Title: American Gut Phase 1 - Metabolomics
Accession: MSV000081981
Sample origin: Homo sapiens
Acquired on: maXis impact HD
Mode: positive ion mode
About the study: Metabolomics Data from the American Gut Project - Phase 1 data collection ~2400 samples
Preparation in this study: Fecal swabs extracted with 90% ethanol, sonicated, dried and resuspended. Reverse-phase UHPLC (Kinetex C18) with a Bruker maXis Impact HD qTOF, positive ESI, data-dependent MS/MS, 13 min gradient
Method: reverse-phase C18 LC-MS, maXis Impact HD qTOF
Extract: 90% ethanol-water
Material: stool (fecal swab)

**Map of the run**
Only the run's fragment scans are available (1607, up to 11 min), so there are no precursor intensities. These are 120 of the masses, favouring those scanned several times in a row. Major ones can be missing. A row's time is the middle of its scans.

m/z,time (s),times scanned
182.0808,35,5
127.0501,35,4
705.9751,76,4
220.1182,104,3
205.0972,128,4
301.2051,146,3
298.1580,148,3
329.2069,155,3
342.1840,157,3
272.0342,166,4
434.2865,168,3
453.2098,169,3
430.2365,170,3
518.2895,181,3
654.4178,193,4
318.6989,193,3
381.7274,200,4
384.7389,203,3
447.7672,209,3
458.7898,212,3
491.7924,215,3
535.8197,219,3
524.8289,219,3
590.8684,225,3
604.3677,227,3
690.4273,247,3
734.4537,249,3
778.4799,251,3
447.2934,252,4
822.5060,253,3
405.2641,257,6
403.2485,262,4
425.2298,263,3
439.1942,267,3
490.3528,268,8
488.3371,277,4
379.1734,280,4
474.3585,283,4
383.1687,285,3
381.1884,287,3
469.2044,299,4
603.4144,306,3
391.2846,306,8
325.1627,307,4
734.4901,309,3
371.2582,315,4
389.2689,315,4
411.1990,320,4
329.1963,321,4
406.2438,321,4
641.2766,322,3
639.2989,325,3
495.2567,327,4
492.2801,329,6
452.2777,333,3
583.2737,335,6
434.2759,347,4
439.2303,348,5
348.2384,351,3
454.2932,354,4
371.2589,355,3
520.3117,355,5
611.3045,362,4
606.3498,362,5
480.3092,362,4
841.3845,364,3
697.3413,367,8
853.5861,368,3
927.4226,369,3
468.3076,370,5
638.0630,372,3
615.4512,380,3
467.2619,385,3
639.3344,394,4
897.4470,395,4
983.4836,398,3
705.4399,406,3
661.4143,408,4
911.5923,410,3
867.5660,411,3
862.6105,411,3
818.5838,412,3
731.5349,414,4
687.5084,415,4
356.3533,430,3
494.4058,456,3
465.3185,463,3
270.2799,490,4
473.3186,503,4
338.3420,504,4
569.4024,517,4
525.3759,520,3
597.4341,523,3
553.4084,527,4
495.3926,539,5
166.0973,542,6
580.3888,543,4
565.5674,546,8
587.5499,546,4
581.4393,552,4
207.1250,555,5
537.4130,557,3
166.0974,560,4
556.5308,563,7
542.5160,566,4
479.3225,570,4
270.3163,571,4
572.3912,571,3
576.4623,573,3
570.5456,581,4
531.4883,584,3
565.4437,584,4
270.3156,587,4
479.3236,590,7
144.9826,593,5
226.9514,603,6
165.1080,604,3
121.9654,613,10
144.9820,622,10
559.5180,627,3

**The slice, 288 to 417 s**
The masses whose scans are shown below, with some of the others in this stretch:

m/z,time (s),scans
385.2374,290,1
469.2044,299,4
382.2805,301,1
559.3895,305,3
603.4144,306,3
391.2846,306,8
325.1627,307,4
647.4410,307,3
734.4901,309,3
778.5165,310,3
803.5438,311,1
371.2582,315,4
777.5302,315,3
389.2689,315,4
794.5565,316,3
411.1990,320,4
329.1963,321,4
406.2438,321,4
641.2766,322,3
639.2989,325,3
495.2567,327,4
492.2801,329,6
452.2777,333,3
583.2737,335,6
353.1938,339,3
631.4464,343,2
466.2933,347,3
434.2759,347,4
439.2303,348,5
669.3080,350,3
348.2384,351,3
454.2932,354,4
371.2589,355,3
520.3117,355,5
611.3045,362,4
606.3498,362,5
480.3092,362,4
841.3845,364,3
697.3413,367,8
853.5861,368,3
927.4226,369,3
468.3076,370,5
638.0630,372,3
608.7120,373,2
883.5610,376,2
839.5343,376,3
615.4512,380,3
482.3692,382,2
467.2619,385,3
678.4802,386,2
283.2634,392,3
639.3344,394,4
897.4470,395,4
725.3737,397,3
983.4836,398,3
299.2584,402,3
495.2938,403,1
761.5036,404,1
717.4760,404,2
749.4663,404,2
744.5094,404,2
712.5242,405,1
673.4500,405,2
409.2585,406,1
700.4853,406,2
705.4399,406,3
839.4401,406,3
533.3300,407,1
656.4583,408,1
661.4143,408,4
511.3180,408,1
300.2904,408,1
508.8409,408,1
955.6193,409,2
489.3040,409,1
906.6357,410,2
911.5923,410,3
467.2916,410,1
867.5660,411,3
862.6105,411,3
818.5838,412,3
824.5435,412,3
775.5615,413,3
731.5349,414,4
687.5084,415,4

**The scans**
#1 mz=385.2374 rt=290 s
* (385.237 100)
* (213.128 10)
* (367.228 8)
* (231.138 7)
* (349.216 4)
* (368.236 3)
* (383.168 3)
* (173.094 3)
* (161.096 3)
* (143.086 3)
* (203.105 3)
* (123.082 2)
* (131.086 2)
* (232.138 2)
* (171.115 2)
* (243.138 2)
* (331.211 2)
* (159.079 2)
The ion is C24H33O4+.
Peak formulas, by exact mass: 385.237 = C24H33O4+ precursor; 368.236 = C24H32O3+•; 367.228 = C24H31O3+ loss of H2O; 349.216 = C24H29O2+ loss of 2 H2O; 243.138 = C16H19O2+ loss of C8H14O2; 231.138 = C15H19O2+ loss of C9H14O2; 213.128 = C15H17O+ loss of C9H16O3; 203.105 = C13H15O2+ loss of C11H18O2; 161.096 = C11H13O+; 159.079 = C11H11O+; 143.086 = C11H11+; 131.086 = C10H11+

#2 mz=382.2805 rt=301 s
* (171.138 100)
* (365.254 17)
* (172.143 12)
Ion C18H40NO7+, likely [M+NH4]+ of C18H36O7; structure open. Class: Fatty Acyls.
Chance of each structure for C18H36O7 [M+NH4]+: CCCCCCCC(=O)OCCOCCOCCOCCOCCO, p=0.46; other, p=0.54
Peak formulas, by exact mass: 365.254 = C18H37O7+ loss of NH3; 171.138 = C10H19O2+

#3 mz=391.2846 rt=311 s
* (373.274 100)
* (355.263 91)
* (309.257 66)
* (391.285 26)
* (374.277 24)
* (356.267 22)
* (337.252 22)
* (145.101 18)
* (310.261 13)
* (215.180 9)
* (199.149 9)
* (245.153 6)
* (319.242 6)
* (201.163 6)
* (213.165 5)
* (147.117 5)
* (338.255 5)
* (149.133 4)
Level 2: 12-Ketolithocholic acid | C24H38O4 | [M+H]+ | CC(CCC(=O)O)C1CCC2C3CCC4CC(O)CCC4(C)C3CC(=O)C12C. Compound class: Lipids and lipid-like molecules > Steroids and steroid derivatives.
Peak formulas, by exact mass: 391.285 = C24H39O4+ precursor; 373.274 = C24H37O3+ loss of H2O; 355.263 = C24H35O2+ loss of 2 H2O; 337.252 = C24H33O+ loss of 3 H2O; 319.242 = C24H31+; 309.257 = C23H33+; 245.153 = C16H21O2+ loss of C8H18O2; 215.180 = C16H23+ loss of C8H16O4; 201.163 = C15H21+ loss of C9H18O4; 199.149 = C15H19+ loss of C9H20O4; 145.101 = C11H13+

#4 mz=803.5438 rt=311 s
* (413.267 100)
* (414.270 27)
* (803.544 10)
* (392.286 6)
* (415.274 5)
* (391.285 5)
Comes out with scan 3, and the two masses fit one molecule, C24H38O4, as [M+H]+ there and [2M+Na]+ here. The ion is then C48H76NaO8+.
Peak formulas, by exact mass: 803.544 = C48H76NaO8+ precursor; 391.285 = C24H39O4+

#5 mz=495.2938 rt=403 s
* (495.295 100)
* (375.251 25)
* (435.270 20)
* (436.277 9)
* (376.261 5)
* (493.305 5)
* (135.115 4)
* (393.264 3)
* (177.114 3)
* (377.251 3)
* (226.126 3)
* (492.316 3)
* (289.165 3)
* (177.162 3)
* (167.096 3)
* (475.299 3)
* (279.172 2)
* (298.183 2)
Tentative composition C25H44NaO8+. A better scan would help confirm this.
Peak formulas, by exact mass: 495.295 = C25H44NaO8+ precursor; 435.270 = C23H40NaO6+ loss of C2H4O2; 393.264 = C23H37O5+; 377.251 = C19H37O7+ loss of C6H7NaO; 376.261 = C23H36O4+•; 289.165 = C14H25O6+

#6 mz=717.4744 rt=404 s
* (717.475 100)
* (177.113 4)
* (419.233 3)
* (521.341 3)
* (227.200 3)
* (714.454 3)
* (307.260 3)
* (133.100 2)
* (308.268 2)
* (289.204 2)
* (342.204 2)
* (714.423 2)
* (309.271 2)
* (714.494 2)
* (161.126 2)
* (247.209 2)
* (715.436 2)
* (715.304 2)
Tentative composition C38H69O12+. A better scan would help confirm this.

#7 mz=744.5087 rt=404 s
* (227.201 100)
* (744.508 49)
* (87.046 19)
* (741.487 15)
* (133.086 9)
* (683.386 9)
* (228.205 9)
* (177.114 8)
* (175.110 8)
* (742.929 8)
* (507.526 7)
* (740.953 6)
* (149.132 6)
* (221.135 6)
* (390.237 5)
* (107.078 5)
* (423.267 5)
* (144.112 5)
[M+NH4]+ of C36H70O14; a weak lead is CCCCCCCCCCCC(=O)OCCOCCOCCOCCOCCOCCOCCOCCOCCOCCOCCOC(C)=O or something close to it. A better scan would help confirm this.
Peak formulas, by exact mass: 744.508 = C36H74NO14+ precursor; 227.201 = C14H27O2+; 175.110 = C12H15O+; 149.132 = C11H17+

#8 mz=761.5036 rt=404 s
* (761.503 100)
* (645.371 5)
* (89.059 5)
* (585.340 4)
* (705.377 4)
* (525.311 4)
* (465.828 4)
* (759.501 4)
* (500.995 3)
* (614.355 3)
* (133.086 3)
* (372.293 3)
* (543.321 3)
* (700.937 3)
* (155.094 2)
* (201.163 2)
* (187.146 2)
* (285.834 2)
Tentative composition C40H73O13+. A better scan would help confirm this.

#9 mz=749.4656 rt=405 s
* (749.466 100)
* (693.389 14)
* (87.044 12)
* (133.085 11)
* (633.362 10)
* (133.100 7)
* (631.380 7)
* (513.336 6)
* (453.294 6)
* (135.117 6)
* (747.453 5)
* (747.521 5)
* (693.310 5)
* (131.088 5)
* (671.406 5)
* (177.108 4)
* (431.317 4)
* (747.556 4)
Appears at about the same time as scan 7, and the two masses fit one molecule, C36H70O14, as [M+NH4]+ there and [M+Na]+ here. So this ion is probably C36H70NaO14+.

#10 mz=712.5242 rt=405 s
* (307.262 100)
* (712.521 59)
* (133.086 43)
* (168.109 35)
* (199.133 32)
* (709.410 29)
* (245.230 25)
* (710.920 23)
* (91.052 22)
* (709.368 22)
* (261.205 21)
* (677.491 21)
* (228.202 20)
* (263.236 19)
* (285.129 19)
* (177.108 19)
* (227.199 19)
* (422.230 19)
Tentative composition C36H74NO12+. A better scan would help confirm this.

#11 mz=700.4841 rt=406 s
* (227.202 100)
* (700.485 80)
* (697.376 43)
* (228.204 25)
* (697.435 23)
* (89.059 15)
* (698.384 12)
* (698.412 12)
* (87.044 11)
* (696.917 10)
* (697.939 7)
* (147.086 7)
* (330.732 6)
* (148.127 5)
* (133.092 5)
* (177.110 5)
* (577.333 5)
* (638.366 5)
The ion is C34H70NO13+. A better scan would help confirm this.

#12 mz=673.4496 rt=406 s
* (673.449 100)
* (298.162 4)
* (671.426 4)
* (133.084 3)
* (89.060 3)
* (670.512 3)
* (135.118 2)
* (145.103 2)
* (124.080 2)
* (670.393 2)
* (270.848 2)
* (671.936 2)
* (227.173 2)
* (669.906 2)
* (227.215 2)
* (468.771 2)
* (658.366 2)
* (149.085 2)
Tentative composition C36H65O11+. A better scan would help confirm this.

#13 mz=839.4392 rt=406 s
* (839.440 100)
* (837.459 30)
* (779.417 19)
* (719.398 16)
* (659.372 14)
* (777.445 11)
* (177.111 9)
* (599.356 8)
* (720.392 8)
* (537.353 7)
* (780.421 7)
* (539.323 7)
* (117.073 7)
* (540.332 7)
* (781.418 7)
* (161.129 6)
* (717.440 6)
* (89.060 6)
Tentative composition C41H68NaO16+.
Peak formulas, by exact mass: 839.440 = C41H68NaO16+ precursor; 779.417 = C39H64NaO14+ loss of C2H4O2; 659.372 = C35H56NaO10+ loss of C6H12O6; 599.356 = C33H52NaO8+; 539.323 = C29H47O9+; 537.353 = C32H50NaO5+; 177.111 = C8H17O4+; 89.060 = C4H9O2+

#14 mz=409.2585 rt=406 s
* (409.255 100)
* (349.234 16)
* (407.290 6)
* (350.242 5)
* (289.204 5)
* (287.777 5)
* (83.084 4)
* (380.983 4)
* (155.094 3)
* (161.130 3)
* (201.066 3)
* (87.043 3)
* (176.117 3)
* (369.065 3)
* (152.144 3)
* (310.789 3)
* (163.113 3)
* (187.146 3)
Tentative composition C21H38NaO6+. A better scan would help confirm this.

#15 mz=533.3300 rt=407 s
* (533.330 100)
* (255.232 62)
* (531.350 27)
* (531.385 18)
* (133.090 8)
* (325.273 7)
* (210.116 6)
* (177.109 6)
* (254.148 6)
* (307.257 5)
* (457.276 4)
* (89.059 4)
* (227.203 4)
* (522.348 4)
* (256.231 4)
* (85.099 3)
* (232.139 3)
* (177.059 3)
Tentative composition C27H49O10+. This spectrum alone may not be enough to confirm it.
Peak formulas, by exact mass: 533.330 = C27H49O10+ precursor; 457.276 = C24H41O8+ loss of C3H8O2; 325.273 = C20H37O3+; 255.232 = C16H31O2+; 89.059 = C4H9O2+

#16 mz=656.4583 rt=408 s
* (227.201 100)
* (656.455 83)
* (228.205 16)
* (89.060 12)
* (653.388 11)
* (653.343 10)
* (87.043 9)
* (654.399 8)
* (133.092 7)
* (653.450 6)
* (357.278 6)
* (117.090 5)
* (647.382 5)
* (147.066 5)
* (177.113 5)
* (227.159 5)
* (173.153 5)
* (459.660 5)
[M+NH4]+ of C32H62O12; probably CCCCCCCCCCCC(=O)OCCOCCOCCOCCOCCOCCOCCOCCOCCOC(C)=O or a near isomer. Class: Fatty Acyls. A better scan would help confirm this.
Peak formulas, by exact mass: 656.455 = C32H66NO12+ precursor; 357.278 = C24H37O2+; 227.201 = C14H27O2+; 173.153 = C10H21O2+; 147.066 = C6H11O4+; 117.090 = C6H13O2+; 89.060 = C4H9O2+

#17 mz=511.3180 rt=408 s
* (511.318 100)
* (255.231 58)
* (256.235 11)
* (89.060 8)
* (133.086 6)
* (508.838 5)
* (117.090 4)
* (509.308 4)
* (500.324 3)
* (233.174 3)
By mass alone: 89.060 C4H9O2+.

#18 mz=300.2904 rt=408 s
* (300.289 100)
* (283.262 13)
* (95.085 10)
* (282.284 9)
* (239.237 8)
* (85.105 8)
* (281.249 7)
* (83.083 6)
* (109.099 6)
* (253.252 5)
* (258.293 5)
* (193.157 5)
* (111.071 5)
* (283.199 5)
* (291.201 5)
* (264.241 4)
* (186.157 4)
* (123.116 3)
The ion is C18H38NO2+.

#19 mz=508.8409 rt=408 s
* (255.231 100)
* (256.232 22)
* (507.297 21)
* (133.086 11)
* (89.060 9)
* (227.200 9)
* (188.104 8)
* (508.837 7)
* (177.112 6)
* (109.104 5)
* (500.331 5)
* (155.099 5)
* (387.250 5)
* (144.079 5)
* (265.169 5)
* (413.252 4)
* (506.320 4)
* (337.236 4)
By mass alone: 89.060 C4H9O2+.

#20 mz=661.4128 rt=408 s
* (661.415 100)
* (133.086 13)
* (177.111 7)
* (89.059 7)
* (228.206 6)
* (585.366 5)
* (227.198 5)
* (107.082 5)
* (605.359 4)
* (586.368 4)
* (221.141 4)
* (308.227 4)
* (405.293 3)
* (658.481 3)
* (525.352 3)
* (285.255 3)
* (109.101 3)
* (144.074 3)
Elutes with scan 16, and together they fit one molecule, C32H62O12, as [M+NH4]+ there and [M+Na]+ here. So this ion is probably C32H62NaO12+.

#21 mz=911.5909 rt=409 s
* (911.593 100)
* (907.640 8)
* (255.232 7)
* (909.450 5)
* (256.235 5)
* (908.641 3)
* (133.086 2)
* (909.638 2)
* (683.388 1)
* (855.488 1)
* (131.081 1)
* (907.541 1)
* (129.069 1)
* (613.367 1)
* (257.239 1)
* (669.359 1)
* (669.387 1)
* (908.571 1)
Tentative composition C44H88NaO17+.

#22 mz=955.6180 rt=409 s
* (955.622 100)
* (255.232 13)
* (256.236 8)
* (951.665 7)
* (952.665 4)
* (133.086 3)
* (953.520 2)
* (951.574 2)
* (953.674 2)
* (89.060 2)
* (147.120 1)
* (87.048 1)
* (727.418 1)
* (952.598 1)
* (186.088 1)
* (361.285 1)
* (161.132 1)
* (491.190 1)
The ion is C46H92NaO18+. This ion alone may not settle the call.

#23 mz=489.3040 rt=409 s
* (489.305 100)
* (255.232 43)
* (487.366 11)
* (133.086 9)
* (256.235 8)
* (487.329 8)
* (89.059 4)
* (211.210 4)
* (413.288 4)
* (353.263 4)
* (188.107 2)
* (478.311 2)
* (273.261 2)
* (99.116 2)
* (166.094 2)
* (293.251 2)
Tentative composition C25H45O9+. This spectrum alone may not be enough to confirm it.
Peak formulas, by exact mass: 489.305 = C25H45O9+ precursor; 413.288 = C23H41O6+ loss of C2H4O3; 255.232 = C16H31O2+; 99.116 = C7H15+; 89.059 = C4H9O2+

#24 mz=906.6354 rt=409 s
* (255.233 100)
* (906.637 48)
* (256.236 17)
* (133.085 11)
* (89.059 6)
[M+NH4]+ of C44H88O17; probably CCCCCCCCCCCCCC(=O)OCCOCCOCCOCCOCCOCCOCCOCCOCCOCCOCCOCCOCCOCCOCCO or a near isomer. Class: Fatty Acyls.
Peak formulas, by exact mass: 906.637 = C44H92NO17+ precursor; 255.233 = C16H31O2+; 89.059 = C4H9O2+

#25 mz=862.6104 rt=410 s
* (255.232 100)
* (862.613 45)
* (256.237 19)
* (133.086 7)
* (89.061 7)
[M+NH4]+ of C42H84O16; probably CCCCCCCCCCCCCC(=O)OCCOCCOCCOCCOCCOCCOCCOCCOCCOCCOCCOCCOCCOCCO or a near isomer. Class: Fatty Acyls.
Peak formulas, by exact mass: 862.613 = C42H88NO16+ precursor; 255.232 = C16H31O2+

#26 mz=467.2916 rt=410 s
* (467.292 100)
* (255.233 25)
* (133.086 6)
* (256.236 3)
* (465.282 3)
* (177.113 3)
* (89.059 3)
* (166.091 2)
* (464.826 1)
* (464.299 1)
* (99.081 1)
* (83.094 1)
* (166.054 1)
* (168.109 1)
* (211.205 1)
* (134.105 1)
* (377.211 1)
Tentative composition C28H39N2O4+. A better scan would help confirm this.
Peak formulas, by exact mass: 467.292 = C28H39N2O4+ precursor; 377.211 = C25H29O3+ loss of C3H10N2O; 255.233 = C16H31O2+; 211.205 = C14H27O+; 99.081 = C6H11O+

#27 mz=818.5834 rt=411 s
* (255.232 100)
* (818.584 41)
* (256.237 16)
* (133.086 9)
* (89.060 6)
[M+NH4]+ of C40H80O15; probably CCCCCCCCCCCCCC(=O)OCCOCCOCCOCCOCCOCCOCCOCCOCCOCCOCCOCCOCCO or a near isomer.
Peak formulas, by exact mass: 818.584 = C40H84NO15+ precursor; 255.232 = C16H31O2+; 89.060 = C4H9O2+

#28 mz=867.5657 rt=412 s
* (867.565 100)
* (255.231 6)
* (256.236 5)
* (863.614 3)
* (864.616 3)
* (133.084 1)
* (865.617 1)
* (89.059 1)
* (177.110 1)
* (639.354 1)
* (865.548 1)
Comes out with scan 25, and the two masses fit one molecule, C42H84O16, as [M+NH4]+ there and [M+Na]+ here. That would make the ion C42H84NaO16+.

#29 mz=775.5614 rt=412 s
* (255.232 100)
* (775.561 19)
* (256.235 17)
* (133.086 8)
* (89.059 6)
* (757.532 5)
Tentative composition C39H81O14+. The selected precursor is its M+2 isotope peak.

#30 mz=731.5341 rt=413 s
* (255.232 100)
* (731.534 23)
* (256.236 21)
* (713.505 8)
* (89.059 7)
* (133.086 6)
By mass alone: 89.059 C4H9O2+.

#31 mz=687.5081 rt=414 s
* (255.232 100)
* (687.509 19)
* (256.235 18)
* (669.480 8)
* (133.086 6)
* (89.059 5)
Tentative composition C35H73O12+. Class: Organooxygen compounds. The selected precursor is its M+2 isotope peak.

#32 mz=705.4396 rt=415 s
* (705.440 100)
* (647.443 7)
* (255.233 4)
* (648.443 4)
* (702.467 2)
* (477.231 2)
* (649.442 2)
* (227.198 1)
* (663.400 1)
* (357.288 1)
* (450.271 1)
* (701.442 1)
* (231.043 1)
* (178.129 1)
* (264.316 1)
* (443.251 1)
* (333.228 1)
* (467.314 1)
Tentative composition C34H66NaO13+. A better scan would help confirm this.

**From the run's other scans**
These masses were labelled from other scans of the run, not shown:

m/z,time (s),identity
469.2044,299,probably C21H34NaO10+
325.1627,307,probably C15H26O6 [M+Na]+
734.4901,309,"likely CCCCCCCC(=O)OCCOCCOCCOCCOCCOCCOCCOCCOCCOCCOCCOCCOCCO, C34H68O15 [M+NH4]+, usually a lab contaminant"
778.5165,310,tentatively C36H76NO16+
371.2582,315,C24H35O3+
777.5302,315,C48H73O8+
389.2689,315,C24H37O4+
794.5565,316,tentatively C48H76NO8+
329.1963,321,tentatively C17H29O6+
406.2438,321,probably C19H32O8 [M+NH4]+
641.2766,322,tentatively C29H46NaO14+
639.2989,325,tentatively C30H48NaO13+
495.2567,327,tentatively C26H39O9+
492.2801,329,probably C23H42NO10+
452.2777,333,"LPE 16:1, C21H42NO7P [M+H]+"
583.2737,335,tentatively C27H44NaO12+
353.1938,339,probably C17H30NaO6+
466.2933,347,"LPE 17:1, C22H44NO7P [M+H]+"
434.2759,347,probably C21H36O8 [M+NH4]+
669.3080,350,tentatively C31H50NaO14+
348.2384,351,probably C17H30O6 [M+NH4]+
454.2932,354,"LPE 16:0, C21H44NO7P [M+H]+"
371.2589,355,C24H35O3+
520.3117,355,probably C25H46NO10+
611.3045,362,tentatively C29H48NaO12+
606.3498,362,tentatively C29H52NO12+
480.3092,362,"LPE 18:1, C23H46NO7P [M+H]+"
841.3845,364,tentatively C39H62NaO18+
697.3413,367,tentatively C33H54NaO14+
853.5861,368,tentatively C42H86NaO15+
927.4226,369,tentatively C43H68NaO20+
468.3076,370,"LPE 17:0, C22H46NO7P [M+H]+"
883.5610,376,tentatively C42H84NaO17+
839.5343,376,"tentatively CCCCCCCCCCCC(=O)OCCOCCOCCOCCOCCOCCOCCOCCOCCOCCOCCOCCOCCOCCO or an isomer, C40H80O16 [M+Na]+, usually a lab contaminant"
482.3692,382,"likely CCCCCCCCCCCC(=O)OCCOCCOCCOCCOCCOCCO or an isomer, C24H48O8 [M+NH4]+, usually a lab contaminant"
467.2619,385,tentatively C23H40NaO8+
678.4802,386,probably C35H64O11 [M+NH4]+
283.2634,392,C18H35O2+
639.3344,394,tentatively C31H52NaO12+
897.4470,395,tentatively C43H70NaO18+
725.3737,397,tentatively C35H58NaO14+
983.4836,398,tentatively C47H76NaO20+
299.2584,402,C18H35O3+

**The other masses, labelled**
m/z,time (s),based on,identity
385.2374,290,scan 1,C24H33O4+
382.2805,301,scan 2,probably C18H36O7 [M+NH4]+
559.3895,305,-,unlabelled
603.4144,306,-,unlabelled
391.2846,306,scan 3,"putatively 12-Ketolithocholic acid, C24H38O4 [M+H]+"
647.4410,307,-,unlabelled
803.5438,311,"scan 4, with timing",probably [2M+Na]+ of the molecule that gives 391.2846 (putatively 12-Ketolithocholic acid)
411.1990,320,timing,probably [M+Na]+ of the molecule that gives 406.2438 (C19H32O8)
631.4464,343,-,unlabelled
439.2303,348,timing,probably [M+Na]+ of the molecule that gives 434.2759 (C21H36O8)
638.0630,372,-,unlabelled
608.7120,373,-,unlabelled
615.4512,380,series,"probably an ethoxylated polymer, one of a series with steps of C2H4O"
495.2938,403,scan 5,tentatively C25H44NaO8+
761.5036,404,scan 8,tentatively C40H73O13+
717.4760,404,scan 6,tentatively C38H69O12+
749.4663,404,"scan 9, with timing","probably [M+Na]+ of the molecule that gives 744.5094 (C36H70O14), usually a lab contaminant"
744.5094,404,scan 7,"tentatively CCCCCCCCCCCC(=O)OCCOCCOCCOCCOCCOCCOCCOCCOCCOCCOCCOC(C)=O or an isomer, C36H70O14 [M+NH4]+, usually a lab contaminant"
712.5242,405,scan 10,tentatively C36H74NO12+
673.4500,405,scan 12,tentatively C36H65O11+
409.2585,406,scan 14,tentatively C21H38NaO6+
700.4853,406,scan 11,probably C34H70NO13+
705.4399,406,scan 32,"tentatively C34H66NaO13+, in a PEG-type series, so probably a contaminant"
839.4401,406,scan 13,tentatively C41H68NaO16+
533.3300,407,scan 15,tentatively C27H49O10+
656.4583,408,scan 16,"likely CCCCCCCCCCCC(=O)OCCOCCOCCOCCOCCOCCOCCOCCOCCOC(C)=O or an isomer, C32H62O12 [M+NH4]+, usually a lab contaminant"
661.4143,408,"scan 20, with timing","probably [M+Na]+ of the molecule that gives 656.4583 (C32H62O12), usually a lab contaminant"
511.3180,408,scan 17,unlabelled
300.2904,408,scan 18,probably C18H38NO2+
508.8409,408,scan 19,unlabelled
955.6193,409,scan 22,probably C46H92NaO18+
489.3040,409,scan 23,tentatively C25H45O9+
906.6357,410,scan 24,"likely CCCCCCCCCCCCCC(=O)OCCOCCOCCOCCOCCOCCOCCOCCOCCOCCOCCOCCOCCOCCOCCO or an isomer, C44H88O17 [M+NH4]+, usually a lab contaminant"
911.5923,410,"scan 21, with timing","probably [M+Na]+ of the molecule that gives 906.6357 (C44H88O17), usually a lab contaminant"
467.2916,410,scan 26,tentatively C28H39N2O4+
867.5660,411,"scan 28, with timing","probably [M+Na]+ of the molecule that gives 862.6105 (C42H84O16), usually a lab contaminant"
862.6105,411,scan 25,"likely CCCCCCCCCCCCCC(=O)OCCOCCOCCOCCOCCOCCOCCOCCOCCOCCOCCOCCOCCOCCO or an isomer, C42H84O16 [M+NH4]+, usually a lab contaminant"
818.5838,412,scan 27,"likely CCCCCCCCCCCCCC(=O)OCCOCCOCCOCCOCCOCCOCCOCCOCCOCCOCCOCCOCCO or an isomer, C40H80O15 [M+NH4]+, usually a lab contaminant"
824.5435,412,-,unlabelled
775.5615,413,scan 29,perhaps an isotope peak of C39H81O14+
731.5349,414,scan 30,unlabelled
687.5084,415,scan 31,perhaps an isotope peak of C35H73O12+

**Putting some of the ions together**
- At 306 s, 2 masses probably come from one molecule, putatively 12-Ketolithocholic acid (C24H38O4): 391.2846 [M+H]+ and 803.5438 [2M+Na]+.
- At 321 s, 2 masses probably come from one molecule, C19H32O8: 406.2438 [M+NH4]+ and 411.1990 [M+Na]+.
- At 347 s, 2 masses probably come from one molecule, C21H36O8: 434.2759 [M+NH4]+ and 439.2303 [M+Na]+.
- At 404 s, 2 masses probably come from one molecule, tentatively CCCCCCCCCCCC(=O)OCCOCCOCCOCCOCCOCCOCCOCCOCCOCCOCCOC(C)=O or an isomer (C36H70O14), usually a lab contaminant: 744.5094 [M+NH4]+ and 749.4663 [M+Na]+.
- At 408 s, 2 masses probably come from one molecule, likely CCCCCCCCCCCC(=O)OCCOCCOCCOCCOCCOCCOCCOCCOCCOC(C)=O or an isomer (C32H62O12), usually a lab contaminant: 656.4583 [M+NH4]+ and 661.4143 [M+Na]+.
- At 410 s, 2 masses probably come from one molecule, likely CCCCCCCCCCCCCC(=O)OCCOCCOCCOCCOCCOCCOCCOCCOCCOCCOCCOCCOCCOCCOCCO or an isomer (C44H88O17), usually a lab contaminant: 906.6357 [M+NH4]+ and 911.5923 [M+Na]+.
- At 411 s, 2 masses probably come from one molecule, likely CCCCCCCCCCCCCC(=O)OCCOCCOCCOCCOCCOCCOCCOCCOCCOCCOCCOCCOCCOCCO or an isomer (C42H84O16), usually a lab contaminant: 862.6105 [M+NH4]+ and 867.5660 [M+Na]+.